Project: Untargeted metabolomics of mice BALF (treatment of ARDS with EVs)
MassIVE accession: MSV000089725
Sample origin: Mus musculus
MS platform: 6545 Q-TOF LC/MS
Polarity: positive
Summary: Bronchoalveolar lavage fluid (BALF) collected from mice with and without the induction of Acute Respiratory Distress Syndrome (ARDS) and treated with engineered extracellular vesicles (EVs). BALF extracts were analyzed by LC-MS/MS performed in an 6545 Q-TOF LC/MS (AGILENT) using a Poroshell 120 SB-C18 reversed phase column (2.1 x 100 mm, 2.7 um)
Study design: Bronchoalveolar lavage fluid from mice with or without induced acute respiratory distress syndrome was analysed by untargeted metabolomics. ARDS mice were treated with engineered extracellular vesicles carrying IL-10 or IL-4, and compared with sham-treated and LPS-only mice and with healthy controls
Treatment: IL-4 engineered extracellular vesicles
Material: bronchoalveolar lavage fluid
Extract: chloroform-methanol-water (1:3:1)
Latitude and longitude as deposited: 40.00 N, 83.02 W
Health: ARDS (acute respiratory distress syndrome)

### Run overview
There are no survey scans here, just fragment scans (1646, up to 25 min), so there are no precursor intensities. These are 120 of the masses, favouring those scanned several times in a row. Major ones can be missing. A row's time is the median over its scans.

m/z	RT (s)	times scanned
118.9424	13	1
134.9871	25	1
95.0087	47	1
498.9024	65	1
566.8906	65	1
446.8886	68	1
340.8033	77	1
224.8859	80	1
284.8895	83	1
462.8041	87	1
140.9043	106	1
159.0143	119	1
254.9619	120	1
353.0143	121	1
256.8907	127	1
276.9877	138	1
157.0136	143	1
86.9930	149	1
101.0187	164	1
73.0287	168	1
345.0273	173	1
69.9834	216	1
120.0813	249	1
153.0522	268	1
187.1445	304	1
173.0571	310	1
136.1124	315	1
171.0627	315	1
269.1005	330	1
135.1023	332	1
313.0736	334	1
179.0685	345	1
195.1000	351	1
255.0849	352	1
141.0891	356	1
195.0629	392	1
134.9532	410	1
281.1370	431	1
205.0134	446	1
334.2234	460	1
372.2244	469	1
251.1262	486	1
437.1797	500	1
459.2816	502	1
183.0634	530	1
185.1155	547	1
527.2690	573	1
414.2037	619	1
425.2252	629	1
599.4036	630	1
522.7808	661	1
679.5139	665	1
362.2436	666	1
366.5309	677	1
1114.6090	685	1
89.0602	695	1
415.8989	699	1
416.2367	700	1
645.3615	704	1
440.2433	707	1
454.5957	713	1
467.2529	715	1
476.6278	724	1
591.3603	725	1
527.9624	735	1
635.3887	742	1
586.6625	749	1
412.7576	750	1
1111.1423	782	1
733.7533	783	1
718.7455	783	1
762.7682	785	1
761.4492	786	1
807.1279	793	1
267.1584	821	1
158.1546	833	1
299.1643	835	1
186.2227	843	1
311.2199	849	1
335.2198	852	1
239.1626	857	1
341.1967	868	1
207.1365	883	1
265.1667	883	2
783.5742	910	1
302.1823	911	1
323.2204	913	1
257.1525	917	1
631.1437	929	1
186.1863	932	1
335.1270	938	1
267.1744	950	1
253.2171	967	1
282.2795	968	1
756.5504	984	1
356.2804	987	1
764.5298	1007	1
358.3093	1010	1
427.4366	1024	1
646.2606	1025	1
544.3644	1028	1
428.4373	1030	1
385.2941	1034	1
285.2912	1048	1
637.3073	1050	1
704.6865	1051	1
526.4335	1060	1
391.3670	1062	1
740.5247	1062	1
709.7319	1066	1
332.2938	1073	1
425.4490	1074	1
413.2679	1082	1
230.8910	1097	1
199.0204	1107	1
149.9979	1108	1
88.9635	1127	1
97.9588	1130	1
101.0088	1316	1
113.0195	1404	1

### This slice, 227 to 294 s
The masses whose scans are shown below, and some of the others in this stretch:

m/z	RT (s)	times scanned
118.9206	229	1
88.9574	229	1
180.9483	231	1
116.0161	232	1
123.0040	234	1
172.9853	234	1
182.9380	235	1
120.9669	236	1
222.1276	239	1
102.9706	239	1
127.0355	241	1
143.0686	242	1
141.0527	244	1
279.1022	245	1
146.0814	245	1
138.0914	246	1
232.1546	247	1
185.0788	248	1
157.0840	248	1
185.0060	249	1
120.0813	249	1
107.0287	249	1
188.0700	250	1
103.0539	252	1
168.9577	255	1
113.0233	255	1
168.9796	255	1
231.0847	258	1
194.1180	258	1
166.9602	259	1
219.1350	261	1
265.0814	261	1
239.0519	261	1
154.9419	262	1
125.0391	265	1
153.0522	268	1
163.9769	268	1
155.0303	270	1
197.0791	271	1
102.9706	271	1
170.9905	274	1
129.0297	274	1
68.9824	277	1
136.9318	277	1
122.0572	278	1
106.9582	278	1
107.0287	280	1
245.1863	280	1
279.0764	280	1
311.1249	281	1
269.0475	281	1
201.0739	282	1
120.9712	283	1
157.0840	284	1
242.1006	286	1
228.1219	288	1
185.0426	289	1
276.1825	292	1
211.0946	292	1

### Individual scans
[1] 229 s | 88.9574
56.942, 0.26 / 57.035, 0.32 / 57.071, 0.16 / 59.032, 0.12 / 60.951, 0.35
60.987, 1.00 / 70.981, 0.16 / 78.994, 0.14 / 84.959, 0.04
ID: Likely inorganic or metal-containing ion. (p = 0.80)

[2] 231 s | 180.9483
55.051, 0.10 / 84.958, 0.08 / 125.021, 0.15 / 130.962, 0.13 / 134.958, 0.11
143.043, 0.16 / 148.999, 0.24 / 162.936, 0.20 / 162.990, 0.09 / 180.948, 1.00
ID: Likely inorganic or metal-containing ion. This scan alone may not settle the call. (p = 0.78)

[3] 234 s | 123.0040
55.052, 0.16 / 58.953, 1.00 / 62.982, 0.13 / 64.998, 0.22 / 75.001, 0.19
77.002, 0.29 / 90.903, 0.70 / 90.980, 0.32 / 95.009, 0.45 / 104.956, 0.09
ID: Likely inorganic or metal-containing ion. This scan alone may not settle the call. (p = 0.74)

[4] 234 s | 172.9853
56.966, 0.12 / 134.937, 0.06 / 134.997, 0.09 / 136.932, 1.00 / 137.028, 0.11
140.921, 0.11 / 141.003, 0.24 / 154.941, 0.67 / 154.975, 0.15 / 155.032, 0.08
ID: Likely inorganic or metal-containing ion. (p = 0.80)

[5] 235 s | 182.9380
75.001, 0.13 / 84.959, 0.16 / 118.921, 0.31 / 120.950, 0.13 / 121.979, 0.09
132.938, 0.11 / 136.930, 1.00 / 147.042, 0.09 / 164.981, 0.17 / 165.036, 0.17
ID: Ion formula probably C5H2ClNaO2P+. This scan alone may not settle the call. Much of the strong signal is not assigned to this ion.

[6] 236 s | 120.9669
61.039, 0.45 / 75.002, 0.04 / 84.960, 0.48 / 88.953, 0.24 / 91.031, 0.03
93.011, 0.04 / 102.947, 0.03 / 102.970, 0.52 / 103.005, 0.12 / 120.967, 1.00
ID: Likely inorganic or metal-containing ion. (p = 0.80)

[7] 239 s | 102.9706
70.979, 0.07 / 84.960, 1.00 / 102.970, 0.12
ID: Likely inorganic or metal-containing ion. (p = 0.80)

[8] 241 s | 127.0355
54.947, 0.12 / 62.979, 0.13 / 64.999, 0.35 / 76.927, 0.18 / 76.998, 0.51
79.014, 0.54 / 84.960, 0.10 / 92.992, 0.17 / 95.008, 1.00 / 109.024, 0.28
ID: Reads as magnesium adduct ion (MgC3H7N2O2+). (p = 0.71)

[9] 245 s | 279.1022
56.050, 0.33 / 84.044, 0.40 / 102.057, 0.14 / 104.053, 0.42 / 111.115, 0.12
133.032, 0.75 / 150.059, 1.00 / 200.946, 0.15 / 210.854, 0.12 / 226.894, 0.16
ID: Tentatively gamma-Glutamylmethionine, CSCCC(NC(=O)CCC(N)C(=O)O)C(=O)O (C10H18N2O5S, [M+H]+). (p = 0.64). Class: Carboxylic acids and derivatives.
Structure candidates for C10H18N2O5S [M+H]+, most likely first: gamma-Glutamylmethionine, CSCCC(NC(=O)CCC(N)C(=O)O)C(=O)O, p=64%; none of these, p=36%
Peak formulas, by exact mass: m/z 56.050 C3H6N+; m/z 84.044 C4H6NO+ (loss of C6H13NO4S); m/z 104.053 C4H10NS+ (loss of C6H9NO5); m/z 133.032 C5H9O2S+ (loss of C5H10N2O3); m/z 150.059 C5H12NO2S+ (loss of C5H7NO3)

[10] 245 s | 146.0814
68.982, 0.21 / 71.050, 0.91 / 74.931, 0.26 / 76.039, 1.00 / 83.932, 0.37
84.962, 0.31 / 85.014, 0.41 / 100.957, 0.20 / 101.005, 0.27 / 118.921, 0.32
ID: Tentatively N-butyrylglycine, CCCC(=O)NCC(=O)O (C6H11NO3, [M+H]+). Much of the strong signal is not assigned to this ion.

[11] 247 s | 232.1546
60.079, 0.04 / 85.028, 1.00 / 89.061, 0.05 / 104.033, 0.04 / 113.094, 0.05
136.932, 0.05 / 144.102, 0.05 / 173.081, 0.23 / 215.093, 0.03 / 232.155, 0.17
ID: Fragments are those of a acylcarnitine. Mass fits CAR 4:0, C11H21NO4, as [M+H]+.
Peak formulas, by exact mass: m/z 85.028 C4H5O2+ (loss of C7H17NO2); m/z 89.061 C4H9O2+ (loss of C7H13NO2); m/z 144.102 C7H14NO2+ (loss of C4H8O2); m/z 173.081 C8H13O4+ (loss of C3H9N); m/z 232.155 C11H22NO4+ precursor

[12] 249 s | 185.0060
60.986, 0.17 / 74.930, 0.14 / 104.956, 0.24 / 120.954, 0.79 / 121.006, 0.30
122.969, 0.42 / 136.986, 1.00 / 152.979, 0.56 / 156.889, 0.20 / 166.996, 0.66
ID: Likely inorganic or metal-containing ion. (p = 0.80)

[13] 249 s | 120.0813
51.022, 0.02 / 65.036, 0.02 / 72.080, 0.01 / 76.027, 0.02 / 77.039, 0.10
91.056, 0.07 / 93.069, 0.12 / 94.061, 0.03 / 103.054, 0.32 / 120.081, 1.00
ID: Composition C8H10N+; not identified further. (p = 1.00).
Peak formulas, by exact mass: m/z 51.022 C4H3+ (loss of C4H7N); m/z 77.039 C6H5+ (loss of C2H5N); m/z 93.069 C7H9+ (loss of HCN); m/z 103.054 C8H7+ (loss of NH3); m/z 120.081 C8H10N+ precursor

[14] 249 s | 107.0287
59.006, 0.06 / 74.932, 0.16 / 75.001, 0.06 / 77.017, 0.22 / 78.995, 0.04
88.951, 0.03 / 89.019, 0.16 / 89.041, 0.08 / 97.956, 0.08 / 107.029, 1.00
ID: Losses from the precursor: H2O to 89.019, CH2O to 77.017. No formula scored well. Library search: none.

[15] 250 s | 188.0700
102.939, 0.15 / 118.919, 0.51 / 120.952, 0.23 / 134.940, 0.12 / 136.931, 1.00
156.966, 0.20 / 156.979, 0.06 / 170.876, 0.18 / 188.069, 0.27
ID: Ion formula probably C9H11NNaO2+. This scan alone may not settle the call. Much of the strong signal is not assigned to this ion.

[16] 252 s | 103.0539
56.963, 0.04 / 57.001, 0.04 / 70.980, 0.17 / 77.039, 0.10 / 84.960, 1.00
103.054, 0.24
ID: Ion formula probably C8H7+. Possibly formed in the source. Much of the strong signal is not assigned to this ion.

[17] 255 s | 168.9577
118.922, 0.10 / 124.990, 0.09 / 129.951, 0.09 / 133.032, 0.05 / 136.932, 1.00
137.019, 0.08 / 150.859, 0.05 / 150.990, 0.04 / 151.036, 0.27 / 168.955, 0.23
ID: Likely inorganic or metal-containing ion. (p = 0.80)

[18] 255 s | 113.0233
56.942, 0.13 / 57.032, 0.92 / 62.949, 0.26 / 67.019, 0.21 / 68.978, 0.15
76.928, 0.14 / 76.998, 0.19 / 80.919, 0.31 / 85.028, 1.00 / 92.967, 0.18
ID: Ion C5H5O3+, likely [M+H]+ of C5H4O3; structure open.

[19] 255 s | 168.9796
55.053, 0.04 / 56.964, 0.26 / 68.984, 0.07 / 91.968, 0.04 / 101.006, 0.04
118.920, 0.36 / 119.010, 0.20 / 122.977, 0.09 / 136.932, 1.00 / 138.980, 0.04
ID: Likely inorganic or metal-containing ion. (p = 0.80)

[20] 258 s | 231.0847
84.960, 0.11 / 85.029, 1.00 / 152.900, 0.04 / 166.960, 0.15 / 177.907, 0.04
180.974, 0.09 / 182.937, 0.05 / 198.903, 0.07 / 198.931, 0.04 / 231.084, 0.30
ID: Ion formula probably C8H16NaO6+. (p = 0.58).
Structure candidates for C8H16O6 [M+Na]+, most likely first: Eleutheroside C, CCOC1OC(CO)C(O)C(O)C1O, p=38%; none of these, p=62%
Peak formulas, by exact mass: m/z 85.029 C4H5O2+; m/z 231.084 C8H16NaO6+ precursor

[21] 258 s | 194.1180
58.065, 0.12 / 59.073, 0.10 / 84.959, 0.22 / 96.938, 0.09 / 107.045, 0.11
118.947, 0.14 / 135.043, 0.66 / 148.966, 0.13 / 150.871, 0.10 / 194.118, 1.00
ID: Ion C11H16NO2+, likely [M+H]+ of C11H15NO2; structure open.

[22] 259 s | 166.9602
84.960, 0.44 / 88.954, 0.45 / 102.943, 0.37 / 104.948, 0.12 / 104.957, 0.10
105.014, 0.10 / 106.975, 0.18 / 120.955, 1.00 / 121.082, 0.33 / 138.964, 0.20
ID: Likely inorganic or metal-containing ion. (p = 0.80)

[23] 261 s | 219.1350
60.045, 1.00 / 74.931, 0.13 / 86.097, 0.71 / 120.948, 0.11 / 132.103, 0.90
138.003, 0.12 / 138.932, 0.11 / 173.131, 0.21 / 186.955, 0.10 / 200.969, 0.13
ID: [M+H]+ of C9H18N2O4; probably Serylleucine, CC(C)CC(NC(=O)C(N)CO)C(=O)O or a near isomer. (p = 0.70). Class: Carboxylic acids and derivatives. This scan alone may not settle the call.
Peak formulas, by exact mass: m/z 60.045 C2H6NO+ (loss of C7H13NO3); m/z 86.097 C5H12N+ (loss of C4H7NO4); m/z 132.103 C6H14NO2+ (loss of C3H5NO2)

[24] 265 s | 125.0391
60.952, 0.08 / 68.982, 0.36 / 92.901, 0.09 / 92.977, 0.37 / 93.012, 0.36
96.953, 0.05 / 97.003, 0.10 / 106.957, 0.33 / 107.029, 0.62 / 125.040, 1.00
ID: Reads as aluminium adduct ion (AlC2H10O4+). (p = 0.79)

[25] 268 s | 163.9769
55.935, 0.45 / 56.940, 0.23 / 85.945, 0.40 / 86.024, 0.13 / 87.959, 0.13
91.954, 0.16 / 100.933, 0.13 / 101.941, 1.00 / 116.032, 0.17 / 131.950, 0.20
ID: Likely inorganic or metal-containing ion. (p = 0.80)

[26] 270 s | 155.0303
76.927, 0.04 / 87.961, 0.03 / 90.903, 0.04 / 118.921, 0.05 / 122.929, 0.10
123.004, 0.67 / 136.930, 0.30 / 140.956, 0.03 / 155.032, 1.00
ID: Likely inorganic or metal-containing ion. This scan alone may not settle the call. (p = 0.75)

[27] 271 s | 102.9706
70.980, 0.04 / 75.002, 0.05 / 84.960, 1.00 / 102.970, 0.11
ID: Likely inorganic or metal-containing ion. (p = 0.80)

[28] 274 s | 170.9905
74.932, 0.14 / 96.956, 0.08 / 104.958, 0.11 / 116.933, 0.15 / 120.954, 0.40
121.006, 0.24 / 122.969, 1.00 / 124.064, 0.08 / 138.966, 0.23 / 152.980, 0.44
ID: Likely inorganic or metal-containing ion. (p = 0.80)

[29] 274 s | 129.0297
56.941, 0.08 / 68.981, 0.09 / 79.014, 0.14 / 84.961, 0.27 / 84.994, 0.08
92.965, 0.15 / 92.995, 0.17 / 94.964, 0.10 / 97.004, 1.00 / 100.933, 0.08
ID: Losses from the precursor: CH4O to 97.004. Formula candidates: C4H5N2O3+, score 0.08. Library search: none.

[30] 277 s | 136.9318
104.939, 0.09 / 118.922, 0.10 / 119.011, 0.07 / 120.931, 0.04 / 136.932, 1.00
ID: Likely inorganic or metal-containing ion. This scan alone may not settle the call. (p = 0.74)

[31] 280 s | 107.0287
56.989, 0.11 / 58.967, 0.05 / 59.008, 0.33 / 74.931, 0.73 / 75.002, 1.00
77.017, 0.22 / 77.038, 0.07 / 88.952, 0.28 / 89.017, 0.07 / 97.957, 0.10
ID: Losses from the precursor: CH2O to 77.017, CH4O to 75.002. No formula scored well. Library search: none.

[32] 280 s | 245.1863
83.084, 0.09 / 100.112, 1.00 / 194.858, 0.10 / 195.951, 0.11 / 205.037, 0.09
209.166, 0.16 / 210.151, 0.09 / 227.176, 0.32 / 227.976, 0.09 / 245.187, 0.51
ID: Ion C12H25N2O3+, likely [M+H]+ of C12H24N2O3; structure open. This scan alone may not settle the call. (p = 0.73).
Peak formulas, by exact mass: m/z 100.112 C6H14N+ (loss of C6H11NO3); m/z 209.166 C12H21N2O+ (loss of 2 H2O); m/z 227.176 C12H23N2O2+ (loss of H2O); m/z 245.187 C12H25N2O3+ precursor

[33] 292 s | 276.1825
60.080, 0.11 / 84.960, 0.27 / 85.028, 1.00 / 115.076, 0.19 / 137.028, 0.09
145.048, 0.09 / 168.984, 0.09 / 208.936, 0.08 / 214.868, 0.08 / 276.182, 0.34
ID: Lipid: CAR 6:0;O (C13H25NO5, [M+H]+).
Peak formulas, by exact mass: m/z 60.080 C3H10N+; m/z 85.028 C4H5O2+ (loss of C9H21NO3); m/z 115.076 C6H11O2+ (loss of C7H15NO3); m/z 276.182 C13H26NO5+ precursor

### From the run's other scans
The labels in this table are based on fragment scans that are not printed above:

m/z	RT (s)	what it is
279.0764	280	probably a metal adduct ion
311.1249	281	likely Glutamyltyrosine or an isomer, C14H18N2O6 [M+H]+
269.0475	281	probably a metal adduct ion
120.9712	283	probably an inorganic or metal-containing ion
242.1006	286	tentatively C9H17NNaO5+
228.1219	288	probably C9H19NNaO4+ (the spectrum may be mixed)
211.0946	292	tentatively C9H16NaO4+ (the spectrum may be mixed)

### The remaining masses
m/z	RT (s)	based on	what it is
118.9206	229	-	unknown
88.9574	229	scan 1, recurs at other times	probably an inorganic or metal-containing ion (perhaps background, or a peak's tail)
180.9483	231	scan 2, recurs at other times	probably an inorganic or metal-containing ion (perhaps background, or a peak's tail)
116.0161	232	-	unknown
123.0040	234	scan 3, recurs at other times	probably an inorganic or metal-containing ion (perhaps background, or a peak's tail)
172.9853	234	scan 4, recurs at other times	probably an inorganic or metal-containing ion (perhaps background, or a peak's tail)
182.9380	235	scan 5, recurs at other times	tentatively C5H2ClNaO2P+ (the spectrum may be mixed) (perhaps background, or a peak's tail)
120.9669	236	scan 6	probably an inorganic or metal-containing ion
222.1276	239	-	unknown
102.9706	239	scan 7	probably an inorganic or metal-containing ion
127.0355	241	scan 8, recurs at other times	probably a magnesium adduct ion (perhaps background, or a peak's tail)
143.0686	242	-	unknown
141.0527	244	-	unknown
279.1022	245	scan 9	tentatively gamma-Glutamylmethionine, C10H18N2O5S [M+H]+
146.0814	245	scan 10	tentatively N-butyrylglycine, C6H11NO3 [M+H]+ (the spectrum may be mixed)
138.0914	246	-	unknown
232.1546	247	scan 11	CAR 4:0, C11H21NO4 [M+H]+
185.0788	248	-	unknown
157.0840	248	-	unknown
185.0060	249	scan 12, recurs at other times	probably an inorganic or metal-containing ion (perhaps background, or a peak's tail)
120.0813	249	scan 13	C8H10N+
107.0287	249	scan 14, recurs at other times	unknown (perhaps background, or a peak's tail)
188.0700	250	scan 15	tentatively C9H11NNaO2+ (the spectrum may be mixed)
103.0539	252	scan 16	tentatively C8H7+ (the spectrum may be mixed)
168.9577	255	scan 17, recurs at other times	probably an inorganic or metal-containing ion (perhaps background, or a peak's tail)
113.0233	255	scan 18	probably C5H4O3 [M+H]+
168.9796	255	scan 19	probably an inorganic or metal-containing ion
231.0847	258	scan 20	tentatively C8H16NaO6+
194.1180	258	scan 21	probably C11H15NO2 [M+H]+
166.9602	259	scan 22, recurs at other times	probably an inorganic or metal-containing ion (perhaps background, or a peak's tail)
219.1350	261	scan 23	likely Serylleucine or an isomer, C9H18N2O4 [M+H]+
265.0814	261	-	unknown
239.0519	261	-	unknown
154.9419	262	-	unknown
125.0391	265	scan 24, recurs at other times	probably an aluminium adduct ion (perhaps background, or a peak's tail)
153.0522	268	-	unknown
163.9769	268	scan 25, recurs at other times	probably an inorganic or metal-containing ion (perhaps background, or a peak's tail)
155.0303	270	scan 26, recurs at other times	probably an inorganic or metal-containing ion (perhaps background, or a peak's tail)
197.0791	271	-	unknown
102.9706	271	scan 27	probably an inorganic or metal-containing ion
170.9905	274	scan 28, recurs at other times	probably an inorganic or metal-containing ion (perhaps background, or a peak's tail)
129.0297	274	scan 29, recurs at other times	unknown (perhaps background, or a peak's tail)
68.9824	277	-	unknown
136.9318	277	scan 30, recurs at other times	probably an inorganic or metal-containing ion (perhaps background, or a peak's tail)
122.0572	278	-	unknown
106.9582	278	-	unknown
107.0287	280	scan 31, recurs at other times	unknown (perhaps background, or a peak's tail)
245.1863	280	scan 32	probably C12H24N2O3 [M+H]+
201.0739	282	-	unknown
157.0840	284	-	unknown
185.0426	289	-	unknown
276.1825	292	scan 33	CAR 6:0;O, C13H25NO5 [M+H]+